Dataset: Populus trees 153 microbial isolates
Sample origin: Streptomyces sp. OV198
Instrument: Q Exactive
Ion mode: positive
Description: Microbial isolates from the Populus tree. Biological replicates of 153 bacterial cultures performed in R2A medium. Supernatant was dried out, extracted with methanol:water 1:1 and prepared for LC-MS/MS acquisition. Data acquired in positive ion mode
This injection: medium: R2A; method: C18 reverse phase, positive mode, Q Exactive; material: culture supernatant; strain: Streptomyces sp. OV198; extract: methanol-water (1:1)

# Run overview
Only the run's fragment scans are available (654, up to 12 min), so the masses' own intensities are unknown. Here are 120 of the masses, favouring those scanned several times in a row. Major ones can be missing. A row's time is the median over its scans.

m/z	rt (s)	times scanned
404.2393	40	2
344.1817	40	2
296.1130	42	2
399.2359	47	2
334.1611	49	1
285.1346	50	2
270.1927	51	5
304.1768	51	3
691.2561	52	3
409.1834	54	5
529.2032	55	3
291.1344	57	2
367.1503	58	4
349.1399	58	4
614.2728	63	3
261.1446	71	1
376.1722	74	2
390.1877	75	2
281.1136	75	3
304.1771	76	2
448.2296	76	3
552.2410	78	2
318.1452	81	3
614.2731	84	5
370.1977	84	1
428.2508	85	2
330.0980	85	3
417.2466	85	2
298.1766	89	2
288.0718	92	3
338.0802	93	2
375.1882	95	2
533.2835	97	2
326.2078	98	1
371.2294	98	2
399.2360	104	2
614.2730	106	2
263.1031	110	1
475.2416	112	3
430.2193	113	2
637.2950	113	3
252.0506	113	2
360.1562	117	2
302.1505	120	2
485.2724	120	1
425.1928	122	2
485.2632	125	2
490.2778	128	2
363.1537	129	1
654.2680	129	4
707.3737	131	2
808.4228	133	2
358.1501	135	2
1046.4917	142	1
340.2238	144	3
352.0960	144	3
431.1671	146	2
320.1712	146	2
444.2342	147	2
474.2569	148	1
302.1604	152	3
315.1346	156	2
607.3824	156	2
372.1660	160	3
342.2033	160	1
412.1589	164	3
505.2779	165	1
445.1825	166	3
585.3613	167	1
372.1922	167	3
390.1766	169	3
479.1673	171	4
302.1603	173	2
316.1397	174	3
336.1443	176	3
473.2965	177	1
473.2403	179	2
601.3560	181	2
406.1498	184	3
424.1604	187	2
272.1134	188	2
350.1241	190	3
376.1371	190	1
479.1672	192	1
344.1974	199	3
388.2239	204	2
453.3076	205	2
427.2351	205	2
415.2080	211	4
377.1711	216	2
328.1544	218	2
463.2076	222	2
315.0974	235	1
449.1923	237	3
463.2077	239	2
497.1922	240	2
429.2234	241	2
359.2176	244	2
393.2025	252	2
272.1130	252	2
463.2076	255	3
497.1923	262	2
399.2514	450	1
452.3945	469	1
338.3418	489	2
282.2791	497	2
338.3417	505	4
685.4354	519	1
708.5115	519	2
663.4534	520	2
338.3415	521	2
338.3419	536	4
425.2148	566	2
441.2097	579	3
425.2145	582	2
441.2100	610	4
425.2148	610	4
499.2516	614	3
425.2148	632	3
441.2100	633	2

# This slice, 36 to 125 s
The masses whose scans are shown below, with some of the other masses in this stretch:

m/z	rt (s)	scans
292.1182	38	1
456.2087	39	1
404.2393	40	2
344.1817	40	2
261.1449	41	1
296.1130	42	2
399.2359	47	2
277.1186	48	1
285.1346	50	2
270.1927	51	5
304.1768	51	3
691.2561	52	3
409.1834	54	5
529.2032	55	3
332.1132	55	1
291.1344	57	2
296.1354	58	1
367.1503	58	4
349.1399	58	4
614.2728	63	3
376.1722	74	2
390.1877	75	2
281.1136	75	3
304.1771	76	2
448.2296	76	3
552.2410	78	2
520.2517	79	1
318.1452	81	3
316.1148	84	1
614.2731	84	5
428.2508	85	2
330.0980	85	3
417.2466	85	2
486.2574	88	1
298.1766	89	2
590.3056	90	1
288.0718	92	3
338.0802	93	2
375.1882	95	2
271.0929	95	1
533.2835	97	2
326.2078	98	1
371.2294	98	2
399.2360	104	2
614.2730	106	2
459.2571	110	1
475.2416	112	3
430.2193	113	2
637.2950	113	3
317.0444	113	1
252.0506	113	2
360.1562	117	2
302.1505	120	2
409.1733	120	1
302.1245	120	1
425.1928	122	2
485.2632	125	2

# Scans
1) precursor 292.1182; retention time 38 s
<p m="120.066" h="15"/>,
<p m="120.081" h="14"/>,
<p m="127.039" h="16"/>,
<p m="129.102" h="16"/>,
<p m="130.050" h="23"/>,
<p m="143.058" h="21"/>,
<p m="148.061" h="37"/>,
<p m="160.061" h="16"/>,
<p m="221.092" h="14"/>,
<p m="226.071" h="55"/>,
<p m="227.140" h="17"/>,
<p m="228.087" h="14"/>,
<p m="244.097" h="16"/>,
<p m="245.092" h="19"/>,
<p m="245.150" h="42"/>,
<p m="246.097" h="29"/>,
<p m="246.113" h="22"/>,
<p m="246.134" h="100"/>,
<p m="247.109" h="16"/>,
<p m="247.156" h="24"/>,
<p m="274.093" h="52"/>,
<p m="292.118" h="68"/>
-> Tentative composition C15H18NO5+. A better scan would help confirm this.

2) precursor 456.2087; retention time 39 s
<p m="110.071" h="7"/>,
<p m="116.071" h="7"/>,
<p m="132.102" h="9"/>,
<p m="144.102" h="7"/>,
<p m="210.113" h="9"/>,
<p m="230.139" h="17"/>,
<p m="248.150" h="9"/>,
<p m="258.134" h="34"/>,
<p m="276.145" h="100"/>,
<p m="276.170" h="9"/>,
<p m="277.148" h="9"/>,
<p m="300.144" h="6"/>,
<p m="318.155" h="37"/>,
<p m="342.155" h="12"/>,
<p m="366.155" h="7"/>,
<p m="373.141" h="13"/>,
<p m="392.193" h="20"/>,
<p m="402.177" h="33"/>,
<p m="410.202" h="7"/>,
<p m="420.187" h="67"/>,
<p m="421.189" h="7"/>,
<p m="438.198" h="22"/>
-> Ion C18H34NO12+, likely [M+H]+ of C18H33NO12; structure open.
Fragment ions: 116.071 = C5H10NO2+; 132.102 = C6H14NO2+; 144.102 = C7H14NO2+; 210.113 = C11H16NO3+; 230.139 = C11H20NO4+; 248.150 = C11H22NO5+; 258.134 = C12H20NO5+; 276.145 = C12H22NO6+; 318.155 = C14H24NO7+; 342.155 = C16H24NO7+; 366.155 = C18H24NO7+; 392.193 = C17H30NO9+; 402.177 = C18H28NO9+; 410.202 = C17H32NO10+; 420.187 = C18H30NO10+; 438.198 = C18H32NO11+

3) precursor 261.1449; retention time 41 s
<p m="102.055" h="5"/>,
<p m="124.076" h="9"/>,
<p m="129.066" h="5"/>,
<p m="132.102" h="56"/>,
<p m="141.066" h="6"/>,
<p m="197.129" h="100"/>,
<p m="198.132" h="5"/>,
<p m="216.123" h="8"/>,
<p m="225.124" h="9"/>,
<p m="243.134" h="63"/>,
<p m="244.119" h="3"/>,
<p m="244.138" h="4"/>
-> Tentatively Glu-Leu, CC(C)CC(NC(=O)C(N)CCC(=O)O)C(=O)O or a related isomer (C11H20N2O5, [M+H]+). Likely class: Carboxylic acids and derivatives.
Fragment ions: 102.055 = C4H8NO2+; 124.076 = C7H10NO+; 129.066 = C5H9N2O2+; 132.102 = C6H14NO2+; 141.066 = C6H9N2O2+; 197.129 = C10H17N2O2+; 216.123 = C10H18NO4+; 225.124 = C11H17N2O3+; 243.134 = C11H19N2O4+
Candidates for C11H20N2O5 [M+H]+, with the chance of each: Glu-Leu, CC(C)CC(NC(=O)C(N)CCC(=O)O)C(=O)O, p=34%; glutamylisoleucine, CCC(C)C(NC(=O)C(N)CCC(=O)O)C(=O)O, p=5%; none of these, p=61%

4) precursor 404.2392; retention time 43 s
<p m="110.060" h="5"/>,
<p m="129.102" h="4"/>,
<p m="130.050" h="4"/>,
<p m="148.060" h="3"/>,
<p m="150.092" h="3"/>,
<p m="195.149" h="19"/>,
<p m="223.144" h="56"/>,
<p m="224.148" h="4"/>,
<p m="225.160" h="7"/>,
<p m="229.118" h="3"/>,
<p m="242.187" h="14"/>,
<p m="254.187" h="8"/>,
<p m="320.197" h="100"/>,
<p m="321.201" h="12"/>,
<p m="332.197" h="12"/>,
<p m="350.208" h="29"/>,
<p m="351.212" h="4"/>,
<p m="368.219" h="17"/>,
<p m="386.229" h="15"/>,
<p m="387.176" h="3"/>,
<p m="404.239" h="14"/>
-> Ion C18H34N3O7+, likely [M+H]+ of C18H33N3O7; structure open.
Fragment ions: 110.060 = C6H8NO+; 129.102 = C6H13N2O+; 130.050 = C5H8NO3+; 195.149 = C11H19N2O+; 223.144 = C12H19N2O2+; 225.160 = C12H21N2O2+; 242.187 = C12H24N3O2+; 254.187 = C13H24N3O2+; 320.197 = C17H26N3O3+; 332.197 = C18H26N3O3+; 350.208 = C18H28N3O4+; 368.219 = C18H30N3O5+; 386.229 = C18H32N3O6+; 404.239 = precursor

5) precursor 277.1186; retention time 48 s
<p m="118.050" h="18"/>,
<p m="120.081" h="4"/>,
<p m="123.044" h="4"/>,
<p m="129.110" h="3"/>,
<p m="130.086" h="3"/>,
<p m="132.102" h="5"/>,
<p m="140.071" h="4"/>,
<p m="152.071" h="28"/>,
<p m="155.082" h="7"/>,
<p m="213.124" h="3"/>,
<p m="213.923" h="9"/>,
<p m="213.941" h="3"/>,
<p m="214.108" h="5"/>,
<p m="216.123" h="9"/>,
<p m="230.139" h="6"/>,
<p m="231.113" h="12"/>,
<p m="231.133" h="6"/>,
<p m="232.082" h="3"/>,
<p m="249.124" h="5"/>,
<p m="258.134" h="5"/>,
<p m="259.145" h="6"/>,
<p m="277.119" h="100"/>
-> Tentatively JS-3, O=C1NC(Cc2ccc(O)c(O)c2)C(=O)N2CCCC12 or a related isomer (C14H16N2O4, [M+H]+). Likely class: Carboxylic acids and derivatives.
Fragment ions: 118.050 = C4H8NO3+; 123.044 = C7H7O2+; 130.086 = C6H12NO2+; 140.071 = C7H10NO2+; 152.071 = C8H10NO2+; 155.082 = C7H11N2O2+; 231.113 = C13H15N2O2+; 249.124 = C13H17N2O3+; 277.119 = precursor

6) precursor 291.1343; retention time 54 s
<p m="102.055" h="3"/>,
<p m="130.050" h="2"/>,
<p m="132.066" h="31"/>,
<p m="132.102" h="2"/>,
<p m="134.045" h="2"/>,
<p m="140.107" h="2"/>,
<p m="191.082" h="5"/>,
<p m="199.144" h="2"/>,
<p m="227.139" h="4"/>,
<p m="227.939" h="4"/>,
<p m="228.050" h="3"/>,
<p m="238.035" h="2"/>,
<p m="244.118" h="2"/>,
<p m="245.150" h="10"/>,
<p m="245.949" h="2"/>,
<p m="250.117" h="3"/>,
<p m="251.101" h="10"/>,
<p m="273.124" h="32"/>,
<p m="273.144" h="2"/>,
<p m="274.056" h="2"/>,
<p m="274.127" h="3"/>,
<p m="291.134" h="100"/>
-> Tentative composition C15H19N2O4+. This spectrum alone may not be enough to confirm it.
Fragment ions: 102.055 = C4H8NO2+; 130.050 = C5H8NO3+; 132.066 = C5H10NO3+; 132.102 = C6H14NO2+; 134.045 = C4H8NO4+; 140.107 = C8H14NO+; 191.082 = C10H11N2O2+; 273.124 = C15H17N2O3+; 291.134 = precursor
Candidates for C15H18N2O4 [M+H]+, with the chance of each: CC(CC(=O)O)NC(Cc1c[nH]c2ccccc12)C(=O)O, p=9%; COC(=O)C(C)NC(Cc1c[nH]c2ccccc12)C(=O)O (in silico), p=5%; none of these, p=86%

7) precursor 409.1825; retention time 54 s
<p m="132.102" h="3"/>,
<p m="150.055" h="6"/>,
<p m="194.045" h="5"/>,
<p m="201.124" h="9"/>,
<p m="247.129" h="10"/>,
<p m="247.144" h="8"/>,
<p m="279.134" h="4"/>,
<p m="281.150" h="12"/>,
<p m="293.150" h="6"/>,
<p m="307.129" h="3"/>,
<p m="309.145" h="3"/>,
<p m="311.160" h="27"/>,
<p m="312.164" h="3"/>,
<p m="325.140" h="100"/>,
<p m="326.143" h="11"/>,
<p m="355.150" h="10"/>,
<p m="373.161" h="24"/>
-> Ion C16H29N2O10+, likely [M+H]+ of C16H28N2O10; structure open.
Fragment ions: 150.055 = C8H8NO2+; 194.045 = C9H8NO4+; 201.124 = C9H17N2O3+; 247.129 = C10H19N2O5+; 247.144 = C14H19N2O2+; 279.134 = C14H19N2O4+; 281.150 = C14H21N2O4+; 293.150 = C15H21N2O4+; 311.160 = C15H23N2O5+; 325.140 = C15H21N2O6+; 355.150 = C16H23N2O7+; 373.161 = C16H25N2O8+

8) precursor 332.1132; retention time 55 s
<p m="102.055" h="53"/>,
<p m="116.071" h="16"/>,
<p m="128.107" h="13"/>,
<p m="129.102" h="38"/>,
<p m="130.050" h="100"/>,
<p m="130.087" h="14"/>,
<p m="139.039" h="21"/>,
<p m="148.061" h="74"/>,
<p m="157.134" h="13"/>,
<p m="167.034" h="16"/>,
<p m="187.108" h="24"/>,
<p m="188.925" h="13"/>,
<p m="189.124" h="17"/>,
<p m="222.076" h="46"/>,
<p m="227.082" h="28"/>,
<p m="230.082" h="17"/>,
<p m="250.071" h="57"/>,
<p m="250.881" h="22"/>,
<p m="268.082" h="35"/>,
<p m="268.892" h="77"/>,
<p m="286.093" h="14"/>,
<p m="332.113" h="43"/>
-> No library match. Formula: undetermined. Low-mass fragments fit 157.134 C8H17N2O+, 139.039 C7H7O3+, 130.087 C6H12NO2+, 130.050 C5H8NO3+, 129.102 C6H13N2O+, 128.107 C7H14NO+, 116.071 C5H10NO2+, 102.055 C4H8NO2+.

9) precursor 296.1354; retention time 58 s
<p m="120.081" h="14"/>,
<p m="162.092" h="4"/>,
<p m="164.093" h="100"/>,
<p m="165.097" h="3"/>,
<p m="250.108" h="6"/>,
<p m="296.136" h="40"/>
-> Ion C12H18N5O4+, likely [M+H]+ of C12H17N5O4; structure open.
Fragment ions: 162.092 = C10H12NO+; 164.093 = C7H10N5+; 296.136 = precursor
Candidates for C12H17N5O4 [M+H]+, with the chance of each: N6,N6-Dimethyladenosine, CN(C)c1ncnc2c1ncn2C1OC(CO)C(O)C1O, p=16%; n6-ethyladenosine, CCNc1ncnc2c1ncn2C1OC(CO)C(O)C1O, p=3%; none of these, p=81%

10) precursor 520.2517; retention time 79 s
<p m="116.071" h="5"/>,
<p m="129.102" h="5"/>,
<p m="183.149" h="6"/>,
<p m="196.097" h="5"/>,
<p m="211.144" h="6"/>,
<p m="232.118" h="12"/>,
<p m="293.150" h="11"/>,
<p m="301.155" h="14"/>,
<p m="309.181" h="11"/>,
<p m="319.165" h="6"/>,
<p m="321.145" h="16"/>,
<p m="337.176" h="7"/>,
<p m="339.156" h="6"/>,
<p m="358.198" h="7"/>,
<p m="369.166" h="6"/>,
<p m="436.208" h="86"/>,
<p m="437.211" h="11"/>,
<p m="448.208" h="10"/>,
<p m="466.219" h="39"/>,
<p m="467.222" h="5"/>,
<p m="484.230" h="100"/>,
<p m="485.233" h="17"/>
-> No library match. Formula: undetermined. Precursor loses 2 H2O to 484.230, 3 H2O to 466.219. Low-mass fragments fit 116.071 C5H10NO2+.

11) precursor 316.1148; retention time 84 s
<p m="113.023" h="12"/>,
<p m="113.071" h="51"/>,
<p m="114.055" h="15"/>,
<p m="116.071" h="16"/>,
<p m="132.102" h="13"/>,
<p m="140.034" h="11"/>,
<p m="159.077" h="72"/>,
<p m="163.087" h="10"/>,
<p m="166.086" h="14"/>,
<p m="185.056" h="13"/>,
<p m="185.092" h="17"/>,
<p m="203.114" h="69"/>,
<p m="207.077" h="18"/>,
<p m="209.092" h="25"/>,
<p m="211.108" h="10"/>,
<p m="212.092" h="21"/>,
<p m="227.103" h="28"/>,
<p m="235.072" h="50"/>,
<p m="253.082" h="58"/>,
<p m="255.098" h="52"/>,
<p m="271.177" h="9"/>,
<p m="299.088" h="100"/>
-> Ion C12H18N3O7+, likely [M+H]+ of C12H17N3O7; structure open.
Fragment ions: 113.023 = C5H5O3+; 113.071 = C5H9N2O+; 114.055 = C5H8NO2+; 116.071 = C5H10NO2+; 132.102 = C6H14NO2+; 140.034 = C6H6NO3+; 159.077 = C6H11N2O3+; 163.087 = C9H11N2O+; 166.086 = C9H12NO2+; 185.056 = C7H9N2O4+; 185.092 = C8H13N2O3+; 207.077 = C10H11N2O3+; 209.092 = C10H13N2O3+; 211.108 = C10H15N2O3+; 212.092 = C10H14NO4+; 227.103 = C10H15N2O4+; 235.072 = C11H11N2O4+; 253.082 = C11H13N2O5+; 255.098 = C11H15N2O5+; 299.088 = C12H15N2O7+

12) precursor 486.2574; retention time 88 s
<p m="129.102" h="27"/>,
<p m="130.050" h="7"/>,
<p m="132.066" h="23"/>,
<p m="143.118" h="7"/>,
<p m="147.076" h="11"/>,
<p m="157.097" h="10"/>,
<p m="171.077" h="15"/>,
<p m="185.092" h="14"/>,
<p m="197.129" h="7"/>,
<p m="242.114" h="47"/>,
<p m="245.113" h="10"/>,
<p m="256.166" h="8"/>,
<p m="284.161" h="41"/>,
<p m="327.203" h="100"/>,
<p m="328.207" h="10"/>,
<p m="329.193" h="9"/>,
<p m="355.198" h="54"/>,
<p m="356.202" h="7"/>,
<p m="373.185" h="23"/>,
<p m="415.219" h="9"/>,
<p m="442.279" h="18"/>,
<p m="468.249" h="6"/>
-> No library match. Candidate ion formulas, none certain: C21H36N5O8+ 0.10. Low-mass fragments fit 171.077 C7H11N2O3+, 157.097 C7H13N2O2+, 147.076 C5H11N2O3+, 143.118 C7H15N2O+, 132.066 C5H10NO3+, 130.050 C5H8NO3+, 129.102 C6H13N2O+.

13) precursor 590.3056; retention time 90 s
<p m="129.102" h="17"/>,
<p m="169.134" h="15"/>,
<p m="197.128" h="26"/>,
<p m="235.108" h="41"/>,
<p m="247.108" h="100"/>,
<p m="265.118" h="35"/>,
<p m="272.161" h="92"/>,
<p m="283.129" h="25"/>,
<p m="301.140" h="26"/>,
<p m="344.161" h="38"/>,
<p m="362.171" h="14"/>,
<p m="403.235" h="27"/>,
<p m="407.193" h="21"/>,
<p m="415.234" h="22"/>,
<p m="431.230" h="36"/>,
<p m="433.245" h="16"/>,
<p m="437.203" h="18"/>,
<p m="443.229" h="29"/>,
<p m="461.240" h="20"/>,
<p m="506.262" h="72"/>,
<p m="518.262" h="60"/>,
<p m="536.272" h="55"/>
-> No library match. Formula: undetermined. Low-mass fragments fit 169.134 C9H17N2O+, 129.102 C6H13N2O+.

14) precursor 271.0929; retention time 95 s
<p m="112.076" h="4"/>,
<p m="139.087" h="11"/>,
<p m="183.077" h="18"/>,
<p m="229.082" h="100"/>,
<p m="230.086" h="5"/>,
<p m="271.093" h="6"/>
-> Ion C11H15N2O6+, likely [M+H]+ of C11H14N2O6; structure open. Likely class: Carboxylic acids and derivatives.
Fragment ions: 112.076 = C6H10NO+; 139.087 = C7H11N2O+; 183.077 = C8H11N2O3+; 229.082 = C9H13N2O5+; 271.093 = precursor

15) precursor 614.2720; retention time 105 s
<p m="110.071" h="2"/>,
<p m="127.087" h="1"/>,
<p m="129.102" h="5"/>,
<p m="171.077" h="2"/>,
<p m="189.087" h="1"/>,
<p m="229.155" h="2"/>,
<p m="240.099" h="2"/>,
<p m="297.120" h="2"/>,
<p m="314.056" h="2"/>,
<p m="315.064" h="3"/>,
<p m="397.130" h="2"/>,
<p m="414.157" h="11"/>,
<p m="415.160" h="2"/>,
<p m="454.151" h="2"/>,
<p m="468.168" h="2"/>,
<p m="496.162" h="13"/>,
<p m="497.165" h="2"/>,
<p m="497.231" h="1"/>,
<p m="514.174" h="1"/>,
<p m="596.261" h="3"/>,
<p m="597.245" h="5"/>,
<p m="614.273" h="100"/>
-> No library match. Candidate ion formulas, none certain: C29H37FN7O7+ 0.69; C31H40N3O10+ 0.27. If right, neutral C29H36FN7O7, [M+H]+. Assuming C29H37FN7O7+: assigned ions: 597.245 C29H34FN6O7+, 596.261 C29H35FN7O6+, 514.174 C24H25FN5O7+, 496.162 C24H23FN5O6+, 454.151 C22H21FN5O5+, 229.155 C11H21N2O3+, 189.087 C7H13N2O4+, 171.077 C7H11N2O3+, 129.102 C6H13N2O+, 127.087 C6H11N2O+, 110.071 C5H8N3+. Precursor loses NH3 to 597.245, H2O to 596.261.

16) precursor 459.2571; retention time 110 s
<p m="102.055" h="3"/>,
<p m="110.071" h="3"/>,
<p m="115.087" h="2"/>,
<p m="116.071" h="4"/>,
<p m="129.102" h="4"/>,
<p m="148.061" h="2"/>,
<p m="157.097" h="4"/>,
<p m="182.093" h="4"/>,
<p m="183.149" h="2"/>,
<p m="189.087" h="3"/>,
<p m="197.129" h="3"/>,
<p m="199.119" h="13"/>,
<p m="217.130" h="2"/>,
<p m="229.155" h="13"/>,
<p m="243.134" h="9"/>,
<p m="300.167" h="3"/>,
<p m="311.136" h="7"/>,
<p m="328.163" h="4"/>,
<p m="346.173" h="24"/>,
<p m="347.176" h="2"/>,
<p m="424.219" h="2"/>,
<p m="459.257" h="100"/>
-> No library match. Candidate ion formulas, none certain: C19H35N6O7+ 0.38. Low-mass fragments fit 157.097 C7H13N2O2+, 148.061 C5H10NO4+, 129.102 C6H13N2O+, 116.071 C5H10NO2+, 115.087 C5H11N2O+, 110.071 C5H8N3+, 102.055 C4H8NO2+.

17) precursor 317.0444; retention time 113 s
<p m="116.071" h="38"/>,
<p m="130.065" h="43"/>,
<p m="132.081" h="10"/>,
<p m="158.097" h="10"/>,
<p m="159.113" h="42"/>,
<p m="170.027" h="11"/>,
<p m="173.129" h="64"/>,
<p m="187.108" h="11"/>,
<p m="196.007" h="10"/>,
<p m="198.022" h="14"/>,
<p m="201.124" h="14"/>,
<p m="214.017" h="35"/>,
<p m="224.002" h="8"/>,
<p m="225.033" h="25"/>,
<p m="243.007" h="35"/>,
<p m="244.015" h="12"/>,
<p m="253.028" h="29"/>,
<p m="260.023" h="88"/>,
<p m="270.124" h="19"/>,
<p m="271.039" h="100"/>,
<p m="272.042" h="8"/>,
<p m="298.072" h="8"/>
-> Ion C11H13N2O7S+, likely [M+H]+ of C11H12N2O7S; structure open.
Fragment ions: 116.071 = C5H10NO2+; 130.065 = C9H8N+; 132.081 = C9H10N+; 158.097 = C11H12N+; 170.027 = C7H8NO2S+; 196.007 = C8H6NO3S+; 198.022 = C8H8NO3S+; 214.017 = C8H8NO4S+; 224.002 = C9H6NO4S+; 225.033 = C9H9N2O3S+; 243.007 = C8H7N2O5S+; 244.015 = C8H8N2O5S+•; 253.028 = C10H9N2O4S+; 260.023 = C9H10NO6S+; 271.039 = C10H11N2O5S+

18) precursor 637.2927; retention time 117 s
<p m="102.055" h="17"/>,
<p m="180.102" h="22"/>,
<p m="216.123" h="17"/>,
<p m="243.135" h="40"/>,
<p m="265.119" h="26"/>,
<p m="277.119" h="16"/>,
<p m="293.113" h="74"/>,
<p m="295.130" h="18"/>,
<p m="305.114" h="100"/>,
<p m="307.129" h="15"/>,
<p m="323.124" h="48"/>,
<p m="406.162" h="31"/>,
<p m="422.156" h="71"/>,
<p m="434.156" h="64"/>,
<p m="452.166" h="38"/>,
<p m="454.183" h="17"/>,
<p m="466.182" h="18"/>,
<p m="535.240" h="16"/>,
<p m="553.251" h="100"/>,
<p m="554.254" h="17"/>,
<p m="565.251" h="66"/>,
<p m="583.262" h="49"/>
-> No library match. Formula: undetermined. Precursor loses 3 H2O to 583.262. Low-mass fragments fit 102.055 C4H8NO2+.

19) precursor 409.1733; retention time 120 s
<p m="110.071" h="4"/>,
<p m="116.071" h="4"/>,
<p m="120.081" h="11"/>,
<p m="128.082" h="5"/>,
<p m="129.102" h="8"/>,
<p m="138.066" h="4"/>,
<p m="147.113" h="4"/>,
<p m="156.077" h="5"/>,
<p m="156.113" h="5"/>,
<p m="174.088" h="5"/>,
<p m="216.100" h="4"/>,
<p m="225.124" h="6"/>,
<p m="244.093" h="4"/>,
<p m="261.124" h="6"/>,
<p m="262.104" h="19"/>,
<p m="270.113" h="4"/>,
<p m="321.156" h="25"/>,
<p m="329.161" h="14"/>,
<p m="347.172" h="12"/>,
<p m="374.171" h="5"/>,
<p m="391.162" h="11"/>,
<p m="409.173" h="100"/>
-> Tentative composition C18H25N4O7+. A better scan would help confirm this.
Fragment ions: 110.071 = C5H8N3+; 116.071 = C5H10NO2+; 128.082 = C5H10N3O+; 129.102 = C6H13N2O+; 138.066 = C6H8N3O+; 147.113 = C6H15N2O2+; 156.077 = C6H10N3O2+; 156.113 = C7H14N3O+; 174.088 = C6H12N3O3+; 225.124 = C11H17N2O3+; 244.093 = C9H14N3O5+; 261.124 = C14H17N2O3+; 262.104 = C9H16N3O6+; 270.113 = C16H16NO3+; 321.156 = C15H21N4O4+; 347.172 = C17H23N4O4+; 391.162 = C18H23N4O6+; 409.173 = precursor

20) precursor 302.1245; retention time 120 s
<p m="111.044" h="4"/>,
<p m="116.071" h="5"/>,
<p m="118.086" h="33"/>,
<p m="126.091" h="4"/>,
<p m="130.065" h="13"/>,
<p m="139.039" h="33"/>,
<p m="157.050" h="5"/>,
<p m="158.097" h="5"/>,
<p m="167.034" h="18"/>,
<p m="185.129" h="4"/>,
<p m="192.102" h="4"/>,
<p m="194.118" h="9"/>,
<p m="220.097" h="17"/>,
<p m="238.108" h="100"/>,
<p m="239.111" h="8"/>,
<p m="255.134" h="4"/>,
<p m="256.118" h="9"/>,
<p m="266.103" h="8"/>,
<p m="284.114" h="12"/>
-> Ion C13H20NO7+, likely [M+H]+ of C13H19NO7; structure open.
Fragment ions: 116.071 = C5H10NO2+; 118.086 = C5H12NO2+; 126.091 = C7H12NO+; 130.065 = C9H8N+; 139.039 = C7H7O3+; 157.050 = C7H9O4+; 158.097 = C11H12N+; 167.034 = C8H7O4+; 194.118 = C11H16NO2+; 220.097 = C12H14NO3+; 238.108 = C12H16NO4+; 256.118 = C12H18NO5+; 266.103 = C13H16NO5+; 284.114 = C13H18NO6+

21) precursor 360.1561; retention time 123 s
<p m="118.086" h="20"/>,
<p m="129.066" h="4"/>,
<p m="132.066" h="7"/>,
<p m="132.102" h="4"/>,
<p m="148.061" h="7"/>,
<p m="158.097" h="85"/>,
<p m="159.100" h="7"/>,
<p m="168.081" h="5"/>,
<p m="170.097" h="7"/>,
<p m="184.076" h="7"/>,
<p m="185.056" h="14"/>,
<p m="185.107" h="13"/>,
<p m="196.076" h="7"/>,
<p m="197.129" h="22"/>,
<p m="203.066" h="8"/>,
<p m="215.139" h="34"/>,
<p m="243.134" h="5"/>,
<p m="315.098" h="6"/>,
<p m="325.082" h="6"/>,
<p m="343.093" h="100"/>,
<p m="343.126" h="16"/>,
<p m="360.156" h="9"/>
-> Ion C18H22N3O5+, likely [M+H]+ of C18H21N3O5; structure open.
Fragment ions: 118.086 = C5H12NO2+; 132.066 = C5H10NO3+; 148.061 = C5H10NO4+; 158.097 = C11H12N+; 168.081 = C12H10N+; 170.097 = C12H12N+; 184.076 = C12H10NO+; 185.056 = C7H9N2O4+; 185.107 = C12H13N2+; 196.076 = C13H10NO+; 197.129 = C10H17N2O2+; 203.066 = C7H11N2O5+; 315.098 = C16H15N2O5+; 360.156 = precursor
Candidates for C18H21N3O5 [M+H]+, with the chance of each: CC1NC(C(=O)NC(CCC(=O)O)C(=O)O)Cc2c1[nH]c1ccccc21 (in silico), p=17%; none of these, p=83%

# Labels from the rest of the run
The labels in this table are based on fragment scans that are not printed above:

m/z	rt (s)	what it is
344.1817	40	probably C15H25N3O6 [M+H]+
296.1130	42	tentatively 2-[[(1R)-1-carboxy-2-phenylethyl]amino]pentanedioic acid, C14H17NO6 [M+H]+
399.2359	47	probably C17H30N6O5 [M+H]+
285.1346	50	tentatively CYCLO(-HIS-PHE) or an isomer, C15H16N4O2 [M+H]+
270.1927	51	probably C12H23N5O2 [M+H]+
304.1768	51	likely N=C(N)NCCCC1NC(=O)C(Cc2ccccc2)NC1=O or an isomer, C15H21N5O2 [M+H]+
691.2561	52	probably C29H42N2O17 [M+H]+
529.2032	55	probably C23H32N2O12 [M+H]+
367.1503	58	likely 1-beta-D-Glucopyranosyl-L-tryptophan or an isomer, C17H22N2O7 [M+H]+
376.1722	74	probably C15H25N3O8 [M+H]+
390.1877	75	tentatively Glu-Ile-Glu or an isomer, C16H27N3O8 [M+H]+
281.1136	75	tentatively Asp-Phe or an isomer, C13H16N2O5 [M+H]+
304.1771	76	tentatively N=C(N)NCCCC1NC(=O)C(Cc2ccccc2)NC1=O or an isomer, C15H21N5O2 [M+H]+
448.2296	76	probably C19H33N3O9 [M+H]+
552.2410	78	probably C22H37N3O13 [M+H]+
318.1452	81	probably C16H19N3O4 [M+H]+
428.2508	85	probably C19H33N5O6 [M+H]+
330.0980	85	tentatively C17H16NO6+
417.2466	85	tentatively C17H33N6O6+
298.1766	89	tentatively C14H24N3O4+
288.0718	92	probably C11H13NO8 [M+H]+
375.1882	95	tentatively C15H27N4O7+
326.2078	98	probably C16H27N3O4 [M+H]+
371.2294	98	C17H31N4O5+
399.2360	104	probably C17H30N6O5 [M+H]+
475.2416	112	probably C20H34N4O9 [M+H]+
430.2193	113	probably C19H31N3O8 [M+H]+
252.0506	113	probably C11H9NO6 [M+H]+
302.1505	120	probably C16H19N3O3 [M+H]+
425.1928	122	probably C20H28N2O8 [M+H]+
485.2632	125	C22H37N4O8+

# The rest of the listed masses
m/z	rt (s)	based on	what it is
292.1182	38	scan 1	tentatively C15H18NO5+
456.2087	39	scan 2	probably C18H33NO12 [M+H]+
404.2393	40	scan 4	probably C18H33N3O7 [M+H]+
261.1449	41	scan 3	tentatively Glu-Leu or an isomer, C11H20N2O5 [M+H]+
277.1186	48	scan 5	tentatively JS-3 or an isomer, C14H16N2O4 [M+H]+
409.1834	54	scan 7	probably C16H28N2O10 [M+H]+
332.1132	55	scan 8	not assigned
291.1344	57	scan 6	tentatively C15H19N2O4+
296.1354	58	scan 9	probably C12H17N5O4 [M+H]+
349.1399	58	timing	probably [M+H-H2O]+ of the molecule that gives 367.1503 (likely 1-beta-D-Glucopyranosyl-L-tryptophan or an isomer)
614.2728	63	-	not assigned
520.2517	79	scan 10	not assigned
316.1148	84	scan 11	probably C12H17N3O7 [M+H]+
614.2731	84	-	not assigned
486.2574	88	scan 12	not assigned
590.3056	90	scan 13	not assigned
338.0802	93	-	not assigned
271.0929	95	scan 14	probably C11H14N2O6 [M+H]+
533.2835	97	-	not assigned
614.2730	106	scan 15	not assigned
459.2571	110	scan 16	not assigned
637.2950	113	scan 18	not assigned
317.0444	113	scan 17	probably C11H12N2O7S [M+H]+
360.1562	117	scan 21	probably C18H21N3O5 [M+H]+
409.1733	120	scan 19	tentatively C18H25N4O7+
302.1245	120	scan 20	probably C13H19NO7 [M+H]+

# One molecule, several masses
- At 58 s, 2 masses probably come from one molecule, likely 1-beta-D-Glucopyranosyl-L-tryptophan or an isomer (C17H22N2O7): 367.1503 [M+H]+ and 349.1399 [M+H-H2O]+.